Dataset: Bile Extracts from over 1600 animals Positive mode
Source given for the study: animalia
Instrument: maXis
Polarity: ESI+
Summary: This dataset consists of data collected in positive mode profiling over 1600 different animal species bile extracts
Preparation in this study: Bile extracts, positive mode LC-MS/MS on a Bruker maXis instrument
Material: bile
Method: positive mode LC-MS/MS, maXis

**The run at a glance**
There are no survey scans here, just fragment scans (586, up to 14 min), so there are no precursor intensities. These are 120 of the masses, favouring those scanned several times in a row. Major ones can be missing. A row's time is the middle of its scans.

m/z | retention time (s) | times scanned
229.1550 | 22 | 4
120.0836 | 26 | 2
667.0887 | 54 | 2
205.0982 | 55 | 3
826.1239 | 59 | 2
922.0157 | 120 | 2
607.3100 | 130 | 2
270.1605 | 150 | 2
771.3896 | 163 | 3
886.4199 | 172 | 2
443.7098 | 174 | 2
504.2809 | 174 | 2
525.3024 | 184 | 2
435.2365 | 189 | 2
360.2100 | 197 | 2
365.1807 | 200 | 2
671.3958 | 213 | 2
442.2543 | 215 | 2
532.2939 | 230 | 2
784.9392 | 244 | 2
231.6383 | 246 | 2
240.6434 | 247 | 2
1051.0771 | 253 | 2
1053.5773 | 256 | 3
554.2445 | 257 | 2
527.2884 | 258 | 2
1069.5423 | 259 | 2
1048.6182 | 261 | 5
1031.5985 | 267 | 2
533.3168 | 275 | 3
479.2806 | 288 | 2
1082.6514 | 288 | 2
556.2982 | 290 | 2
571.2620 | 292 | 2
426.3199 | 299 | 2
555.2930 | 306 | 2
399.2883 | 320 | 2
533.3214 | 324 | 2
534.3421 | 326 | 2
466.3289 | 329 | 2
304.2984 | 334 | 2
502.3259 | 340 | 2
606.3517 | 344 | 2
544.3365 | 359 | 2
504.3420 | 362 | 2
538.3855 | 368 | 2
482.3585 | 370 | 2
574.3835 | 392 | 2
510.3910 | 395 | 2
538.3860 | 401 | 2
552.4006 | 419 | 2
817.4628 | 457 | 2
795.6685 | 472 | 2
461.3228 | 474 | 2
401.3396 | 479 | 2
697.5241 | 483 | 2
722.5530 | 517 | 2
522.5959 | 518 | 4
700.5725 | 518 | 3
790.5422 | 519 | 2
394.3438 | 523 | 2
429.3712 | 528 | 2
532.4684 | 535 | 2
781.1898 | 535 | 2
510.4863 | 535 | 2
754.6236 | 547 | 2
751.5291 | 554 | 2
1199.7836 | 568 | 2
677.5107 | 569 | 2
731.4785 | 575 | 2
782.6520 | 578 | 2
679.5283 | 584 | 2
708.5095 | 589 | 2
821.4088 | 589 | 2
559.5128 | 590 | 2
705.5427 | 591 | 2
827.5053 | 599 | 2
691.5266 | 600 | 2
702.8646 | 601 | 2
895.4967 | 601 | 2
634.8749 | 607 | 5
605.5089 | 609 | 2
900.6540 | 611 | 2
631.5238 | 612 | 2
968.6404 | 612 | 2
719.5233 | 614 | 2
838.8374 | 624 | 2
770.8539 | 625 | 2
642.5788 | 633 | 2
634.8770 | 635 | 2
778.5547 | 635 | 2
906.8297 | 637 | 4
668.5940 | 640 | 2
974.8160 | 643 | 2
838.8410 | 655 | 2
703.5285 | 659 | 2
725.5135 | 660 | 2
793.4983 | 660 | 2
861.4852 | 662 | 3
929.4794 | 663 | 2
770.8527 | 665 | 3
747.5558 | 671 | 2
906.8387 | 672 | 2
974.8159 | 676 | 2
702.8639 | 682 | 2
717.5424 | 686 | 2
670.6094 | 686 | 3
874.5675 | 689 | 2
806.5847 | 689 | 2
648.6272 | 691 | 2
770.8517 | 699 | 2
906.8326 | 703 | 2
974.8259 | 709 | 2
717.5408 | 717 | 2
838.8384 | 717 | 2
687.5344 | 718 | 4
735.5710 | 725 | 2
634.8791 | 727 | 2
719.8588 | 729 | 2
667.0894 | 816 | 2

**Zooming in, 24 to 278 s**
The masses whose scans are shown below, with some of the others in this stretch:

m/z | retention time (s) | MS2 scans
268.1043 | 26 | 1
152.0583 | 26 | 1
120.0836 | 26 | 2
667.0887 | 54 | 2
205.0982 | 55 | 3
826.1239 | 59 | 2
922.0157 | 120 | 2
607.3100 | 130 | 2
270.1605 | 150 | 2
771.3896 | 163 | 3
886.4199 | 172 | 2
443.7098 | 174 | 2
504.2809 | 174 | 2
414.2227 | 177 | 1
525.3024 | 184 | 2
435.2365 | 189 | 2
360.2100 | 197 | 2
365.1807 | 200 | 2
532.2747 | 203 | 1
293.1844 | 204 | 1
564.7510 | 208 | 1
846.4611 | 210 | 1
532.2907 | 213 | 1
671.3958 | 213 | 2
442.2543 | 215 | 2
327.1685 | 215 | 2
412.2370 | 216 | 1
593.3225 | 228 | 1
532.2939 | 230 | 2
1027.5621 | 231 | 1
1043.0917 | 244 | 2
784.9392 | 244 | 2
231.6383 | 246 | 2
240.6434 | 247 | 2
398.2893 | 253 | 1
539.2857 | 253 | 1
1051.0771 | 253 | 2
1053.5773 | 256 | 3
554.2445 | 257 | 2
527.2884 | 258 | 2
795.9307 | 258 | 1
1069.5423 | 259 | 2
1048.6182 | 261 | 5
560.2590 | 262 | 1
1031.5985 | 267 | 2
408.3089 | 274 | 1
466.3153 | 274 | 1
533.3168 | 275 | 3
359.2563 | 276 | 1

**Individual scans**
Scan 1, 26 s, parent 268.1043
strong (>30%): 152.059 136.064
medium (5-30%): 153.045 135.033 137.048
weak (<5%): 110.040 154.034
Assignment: C10H14N5O4+; most likely C10H13N5O4 as [M+H]+. No structure assigned. Confidence 0.98.
Candidates for C10H13N5O4 [M+H]+, with the chance of each: 2'-Deoxyguanosine, N=c1nc(O)c2ncn(C3CC(O)C(CO)O3)c2[nH]1 21%; Nc1nc(=O)c2ncn(C3OC(CO)CC3O)c2[nH]1 6%; Oxetanocin G, N=c1nc(O)c2ncn(C3OC(CO)C3CO)c2[nH]1 4%; not listed 69%

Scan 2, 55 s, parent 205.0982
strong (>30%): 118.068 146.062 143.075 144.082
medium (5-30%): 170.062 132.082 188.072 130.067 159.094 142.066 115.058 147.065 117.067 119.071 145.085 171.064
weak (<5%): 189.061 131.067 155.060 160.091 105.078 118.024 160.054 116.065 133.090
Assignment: Tryptophan, C11H12N2O2, [M+H]+, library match (level 2). SMILES NC(Cc1c[nH]c2ccccc12)C(=O)O.
Peaks: m/z 117.067 C4H9N2O2+; m/z 132.082 C9H10N+ (*Cc1c[nH]c2ccccc12); m/z 142.066 C10H8N+; m/z 144.082 C10H10N+; m/z 146.062 C9H8NO+; m/z 170.062 C11H8NO+; m/z 188.072 C11H10NO2+

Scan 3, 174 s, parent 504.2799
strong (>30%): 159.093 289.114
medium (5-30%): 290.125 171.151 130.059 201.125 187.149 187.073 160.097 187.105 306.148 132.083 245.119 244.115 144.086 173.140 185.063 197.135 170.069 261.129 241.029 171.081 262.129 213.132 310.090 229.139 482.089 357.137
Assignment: Tentative composition C25H38N5O6+. This scan alone may not settle the call. Confidence 0.71.
Peaks: m/z 159.093 C10H11N2+; m/z 171.081 C12H11O+; m/z 173.140 C7H17N4O+; m/z 187.073 C7H11N2O4+; m/z 187.149 C14H19+; m/z 201.125 C9H17N2O3+; m/z 244.115 C11H18NO5+; m/z 245.119 C15H17O3+; m/z 261.129 C19H17O+; m/z 289.114 C10H17N4O6+; m/z 290.125 C13H16N5O3+; m/z 306.148 C15H20N3O4+; m/z 357.137 C20H21O6+

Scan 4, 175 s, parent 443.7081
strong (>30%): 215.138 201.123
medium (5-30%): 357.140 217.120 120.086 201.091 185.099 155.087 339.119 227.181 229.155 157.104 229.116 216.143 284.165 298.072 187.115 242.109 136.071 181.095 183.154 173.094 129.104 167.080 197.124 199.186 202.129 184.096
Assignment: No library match. No formula scored well. By mass alone: 129.104 C6H13N2O+.

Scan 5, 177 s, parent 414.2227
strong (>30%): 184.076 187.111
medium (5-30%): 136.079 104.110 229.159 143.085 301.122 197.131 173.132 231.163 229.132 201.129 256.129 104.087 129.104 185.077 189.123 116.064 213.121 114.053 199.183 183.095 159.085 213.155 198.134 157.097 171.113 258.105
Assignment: A weak lead: LPC 9:0;O, C17H36NO8P, [M+H]+. This scan alone may not settle the call. Confidence 0.63.
Peaks: m/z 143.085 C11H11+; m/z 173.132 C13H17+; m/z 184.076 C12H10NO+; m/z 187.111 C13H15O+; m/z 201.129 C14H17O+; m/z 229.159 C16H21O+; m/z 256.129 C9H23NO5P+; m/z 301.122 C14H22O5P+

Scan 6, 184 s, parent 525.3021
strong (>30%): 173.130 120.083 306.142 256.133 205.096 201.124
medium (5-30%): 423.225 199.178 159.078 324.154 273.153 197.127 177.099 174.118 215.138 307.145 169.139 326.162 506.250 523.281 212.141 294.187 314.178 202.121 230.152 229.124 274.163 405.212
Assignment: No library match. No formula scored well.

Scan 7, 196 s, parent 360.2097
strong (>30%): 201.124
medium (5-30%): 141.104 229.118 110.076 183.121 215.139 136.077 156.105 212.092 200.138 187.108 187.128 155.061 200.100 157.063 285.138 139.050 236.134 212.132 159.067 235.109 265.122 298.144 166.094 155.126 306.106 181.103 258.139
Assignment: Tentative composition C16H30N3O6+. This scan alone may not settle the call. Confidence 0.84.
Peaks: m/z 136.077 C8H10NO+; m/z 139.050 C6H7N2O2+; m/z 141.104 C7H13N2O+; m/z 155.061 C10H7N2+; m/z 157.063 C6H9N2O3+; m/z 159.067 C7H11O4+; m/z 181.103 C14H13+; m/z 187.108 C8H15N2O3+; m/z 200.138 C9H18N3O2+; m/z 201.124 C9H17N2O3+; m/z 212.092 C10H14NO4+; m/z 215.139 C10H19N2O3+; m/z 229.118 C10H17N2O4+
Candidates for C16H29N3O6 [M+H]+, with the chance of each: Val-Glu-Ile, CCC(C)C(NC(=O)C(CCC(=O)O)NC(=O)C(N)C(C)C)C(=O)O 4%; Val-Glu-Leu, CC(C)CC(NC(=O)C(CCC(=O)O)NC(=O)C(N)C(C)C)C(=O)O 4%; Asp-Ile-Ile, CCC(C)C(NC(=O)C(NC(=O)C(N)CC(=O)O)C(C)CC)C(=O)O 3%; not listed 89%

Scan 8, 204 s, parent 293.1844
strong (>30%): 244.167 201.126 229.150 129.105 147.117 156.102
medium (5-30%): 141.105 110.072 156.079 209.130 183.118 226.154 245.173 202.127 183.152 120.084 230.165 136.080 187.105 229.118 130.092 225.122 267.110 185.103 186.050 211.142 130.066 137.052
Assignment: Tentative composition C16H25N2O3+. This scan alone may not settle the call. Much of the strong signal is not assigned to this ion.

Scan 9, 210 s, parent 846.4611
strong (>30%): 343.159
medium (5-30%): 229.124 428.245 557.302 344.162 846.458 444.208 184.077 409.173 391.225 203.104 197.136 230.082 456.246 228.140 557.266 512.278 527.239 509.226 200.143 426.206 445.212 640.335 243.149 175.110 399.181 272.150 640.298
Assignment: Tentative composition C46H64N5O10+. This ion alone may not settle the call. Confidence 0.62.
Peaks: m/z 184.077 C12H10NO+; m/z 200.143 C14H18N+; m/z 203.104 C8H15N2O4+; m/z 228.140 C15H18NO+; m/z 229.124 C15H17O2+; m/z 230.082 C13H12NO3+; m/z 243.149 C15H19N2O+; m/z 846.458 precursor

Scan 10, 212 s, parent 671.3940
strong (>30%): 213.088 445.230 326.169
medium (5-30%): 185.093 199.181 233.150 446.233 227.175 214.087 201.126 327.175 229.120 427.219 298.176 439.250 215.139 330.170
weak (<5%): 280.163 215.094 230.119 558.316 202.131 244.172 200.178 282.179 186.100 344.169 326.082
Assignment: C31H55N6O10+; most likely C31H54N6O10 as [M+H]+. No structure assigned. Confidence 0.89. Class: Polypeptides.
Peaks: m/z 185.093 C8H13N2O3+; m/z 199.181 C11H23N2O+; m/z 214.087 C13H12NO2+; m/z 215.139 C10H19N2O3+; m/z 227.175 C12H23N2O2+; m/z 298.176 C14H24N3O4+

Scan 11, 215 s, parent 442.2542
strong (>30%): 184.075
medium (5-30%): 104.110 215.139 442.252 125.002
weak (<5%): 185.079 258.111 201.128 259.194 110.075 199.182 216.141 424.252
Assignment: A weak lead: LPC 11:0;O, C19H40NO8P, [M+H]+. Confidence 0.60.

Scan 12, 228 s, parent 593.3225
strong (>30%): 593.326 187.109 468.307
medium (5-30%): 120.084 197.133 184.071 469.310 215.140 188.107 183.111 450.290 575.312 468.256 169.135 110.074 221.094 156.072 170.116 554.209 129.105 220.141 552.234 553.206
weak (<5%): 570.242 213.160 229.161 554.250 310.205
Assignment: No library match. Candidate ion formulas, none certain: C31H49N2O7S+, score 0.19. Mass differences fit H2O to 575.312.

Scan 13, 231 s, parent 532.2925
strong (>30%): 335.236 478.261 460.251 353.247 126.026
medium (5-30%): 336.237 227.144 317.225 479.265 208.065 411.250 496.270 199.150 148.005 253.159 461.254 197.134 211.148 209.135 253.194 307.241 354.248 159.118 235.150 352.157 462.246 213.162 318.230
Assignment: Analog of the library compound (CC(CCC(=O)NCCS(=O)(=O)O)C1CCC2C3C(O)CC4CC(=O)CCC4(C)C3CC(O)C12C); mass difference +18.0106, +H2O. Ion formula C26H46NO8S+. The scaffold is a hypothesis.
Peaks: m/z 159.118 C12H15+; m/z 208.065 C7H14NO4S+; m/z 211.148 C16H19+; m/z 227.144 C16H19O+; m/z 253.159 C18H21O+; m/z 317.225 C24H29+; m/z 335.236 C24H31O+; m/z 460.251 C26H38NO4S+; m/z 478.261 C26H40NO5S+; m/z 496.270 C26H42NO6S+

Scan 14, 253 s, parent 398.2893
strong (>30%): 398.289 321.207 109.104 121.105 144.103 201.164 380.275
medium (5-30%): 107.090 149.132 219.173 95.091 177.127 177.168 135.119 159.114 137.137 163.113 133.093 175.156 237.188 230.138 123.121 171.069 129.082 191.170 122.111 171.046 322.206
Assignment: Tentative composition C22H40NO5+.

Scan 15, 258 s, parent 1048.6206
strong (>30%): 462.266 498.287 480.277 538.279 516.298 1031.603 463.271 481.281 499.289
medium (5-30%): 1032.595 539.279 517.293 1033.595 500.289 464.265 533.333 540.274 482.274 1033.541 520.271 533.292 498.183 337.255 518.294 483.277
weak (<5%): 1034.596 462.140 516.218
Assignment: The ion is C52H94N3O14S2+. This ion alone may not settle the call. Confidence 0.98.
Peaks: m/z 1031.603 C52H91N2O14S2+; m/z 1032.595 C51H90N3O14S2+

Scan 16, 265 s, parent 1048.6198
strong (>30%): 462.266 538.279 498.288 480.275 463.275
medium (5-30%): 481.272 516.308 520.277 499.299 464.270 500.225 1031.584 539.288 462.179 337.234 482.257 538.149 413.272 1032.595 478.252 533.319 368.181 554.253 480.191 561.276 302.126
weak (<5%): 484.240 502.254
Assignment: The ion is C52H94N3O14S2+. This ion alone may not settle the call. Confidence 0.92.
Peaks: m/z 1031.584 C52H91N2O14S2+; m/z 1032.595 C51H90N3O14S2+

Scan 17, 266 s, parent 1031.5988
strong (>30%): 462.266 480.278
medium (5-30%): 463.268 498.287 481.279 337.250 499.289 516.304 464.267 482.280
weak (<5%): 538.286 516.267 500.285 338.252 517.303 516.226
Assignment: The ion is C52H91N2O14S2+. Confidence 1.00.

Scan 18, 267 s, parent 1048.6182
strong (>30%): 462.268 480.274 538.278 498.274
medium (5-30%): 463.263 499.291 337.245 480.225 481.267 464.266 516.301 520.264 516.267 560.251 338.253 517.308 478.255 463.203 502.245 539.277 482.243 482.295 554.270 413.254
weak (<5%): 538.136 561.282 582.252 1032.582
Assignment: The ion is C52H94N3O14S2+. This ion alone may not settle the call. Confidence 0.92.
Peaks: m/z 1032.582 C51H90N3O14S2+

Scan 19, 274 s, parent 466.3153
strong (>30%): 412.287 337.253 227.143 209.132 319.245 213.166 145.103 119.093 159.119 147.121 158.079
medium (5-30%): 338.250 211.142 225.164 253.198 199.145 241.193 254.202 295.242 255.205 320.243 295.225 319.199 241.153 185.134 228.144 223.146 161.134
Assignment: The ion is C26H44NO6+. Confidence 1.00.
Peaks: m/z 145.103 C11H13+; m/z 161.134 C12H17+; m/z 185.134 C14H17+; m/z 209.132 C16H17+; m/z 213.166 C16H21+; m/z 223.146 C17H19+; m/z 225.164 C17H21+; m/z 227.143 C16H19O+; m/z 241.193 C18H25+; m/z 253.198 C19H25+; m/z 295.225 C18H31O3+; m/z 320.243 C16H34NO5+; m/z 337.253 C24H33O+; m/z 412.287 C26H38NO3+

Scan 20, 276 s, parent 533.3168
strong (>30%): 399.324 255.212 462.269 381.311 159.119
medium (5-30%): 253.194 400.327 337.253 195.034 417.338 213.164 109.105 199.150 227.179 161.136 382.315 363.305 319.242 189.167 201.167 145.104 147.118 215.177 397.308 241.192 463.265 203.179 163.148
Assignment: Level 3: C27H48O8S | [M+H]+ | C1(O)CCC2(C)C(C1)CC(O)C1C2CC(O)C2(C)C(C(C)CCCC(C)(O)COS(=O)(=O)O)CCC12 or isomer.
Peaks: m/z 145.104 C8H17S+; m/z 147.118 C11H15+; m/z 159.119 C9H19S+; m/z 161.136 C9H21S+; m/z 201.167 C12H25S+; m/z 213.164 C16H21+; m/z 227.179 C17H23+; m/z 253.194 C19H25+; m/z 363.305 C24H43S+; m/z 417.338 C24H49O3S+

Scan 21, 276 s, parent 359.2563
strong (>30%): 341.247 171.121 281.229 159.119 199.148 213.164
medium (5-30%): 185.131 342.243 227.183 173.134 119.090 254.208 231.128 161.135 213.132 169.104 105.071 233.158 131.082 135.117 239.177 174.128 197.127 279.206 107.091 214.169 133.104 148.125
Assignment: The ion is C23H35O3+. This ion alone may not settle the call. Confidence 0.96.
Peaks: m/z 105.071 C8H9+; m/z 135.117 C10H15+; m/z 173.134 C13H17+; m/z 185.131 C14H17+; m/z 199.148 C15H19+; m/z 213.164 C16H21+; m/z 239.177 C18H23+; m/z 281.229 C21H29+; m/z 341.247 C23H33O2+

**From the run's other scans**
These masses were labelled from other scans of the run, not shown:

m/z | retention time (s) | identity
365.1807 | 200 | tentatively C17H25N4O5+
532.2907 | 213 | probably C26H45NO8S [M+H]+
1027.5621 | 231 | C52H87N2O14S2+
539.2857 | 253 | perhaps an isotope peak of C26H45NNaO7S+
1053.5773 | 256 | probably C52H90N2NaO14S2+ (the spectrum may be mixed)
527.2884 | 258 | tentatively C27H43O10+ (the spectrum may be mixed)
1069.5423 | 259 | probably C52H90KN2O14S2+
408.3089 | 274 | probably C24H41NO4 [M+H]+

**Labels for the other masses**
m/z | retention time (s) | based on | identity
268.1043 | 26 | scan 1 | probably C10H13N5O4 [M+H]+
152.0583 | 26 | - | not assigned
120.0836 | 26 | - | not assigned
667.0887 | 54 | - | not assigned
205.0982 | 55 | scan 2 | putatively Tryptophan, C11H12N2O2 [M+H]+
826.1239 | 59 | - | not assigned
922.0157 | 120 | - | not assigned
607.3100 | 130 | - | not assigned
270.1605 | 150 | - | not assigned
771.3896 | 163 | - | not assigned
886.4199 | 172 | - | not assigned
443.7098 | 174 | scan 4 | not assigned
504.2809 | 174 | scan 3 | tentatively C25H38N5O6+
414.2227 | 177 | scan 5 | tentatively LPC 9:0;O, C17H36NO8P [M+H]+
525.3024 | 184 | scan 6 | not assigned
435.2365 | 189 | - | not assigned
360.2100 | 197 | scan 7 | tentatively C16H30N3O6+
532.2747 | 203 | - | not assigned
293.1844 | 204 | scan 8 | tentatively C16H25N2O3+ (the spectrum may be mixed)
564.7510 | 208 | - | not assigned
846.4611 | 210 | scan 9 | tentatively C46H64N5O10+
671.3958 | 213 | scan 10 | probably C31H54N6O10 [M+H]+
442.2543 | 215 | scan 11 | tentatively LPC 11:0;O, C19H40NO8P [M+H]+
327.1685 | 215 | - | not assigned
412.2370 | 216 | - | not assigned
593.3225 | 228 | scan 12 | not assigned
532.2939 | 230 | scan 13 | C26H46NO8S+
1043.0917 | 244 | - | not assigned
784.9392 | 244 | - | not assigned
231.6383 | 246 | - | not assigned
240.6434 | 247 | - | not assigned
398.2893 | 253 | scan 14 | tentatively C22H40NO5+
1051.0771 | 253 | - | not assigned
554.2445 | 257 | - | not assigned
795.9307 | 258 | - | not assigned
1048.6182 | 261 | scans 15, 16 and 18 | probably C52H94N3O14S2+
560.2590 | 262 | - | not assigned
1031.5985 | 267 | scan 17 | C52H91N2O14S2+
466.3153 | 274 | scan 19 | C26H44NO6+
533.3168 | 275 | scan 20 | tentatively CC(CCCC(C)(O)COS(=O)(=O)O)C1CCC2C3C(O)CC4CC(O)CCC4(C)C3CC(O)C12C or an isomer, C27H48O8S [M+H]+
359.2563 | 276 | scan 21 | probably C23H35O3+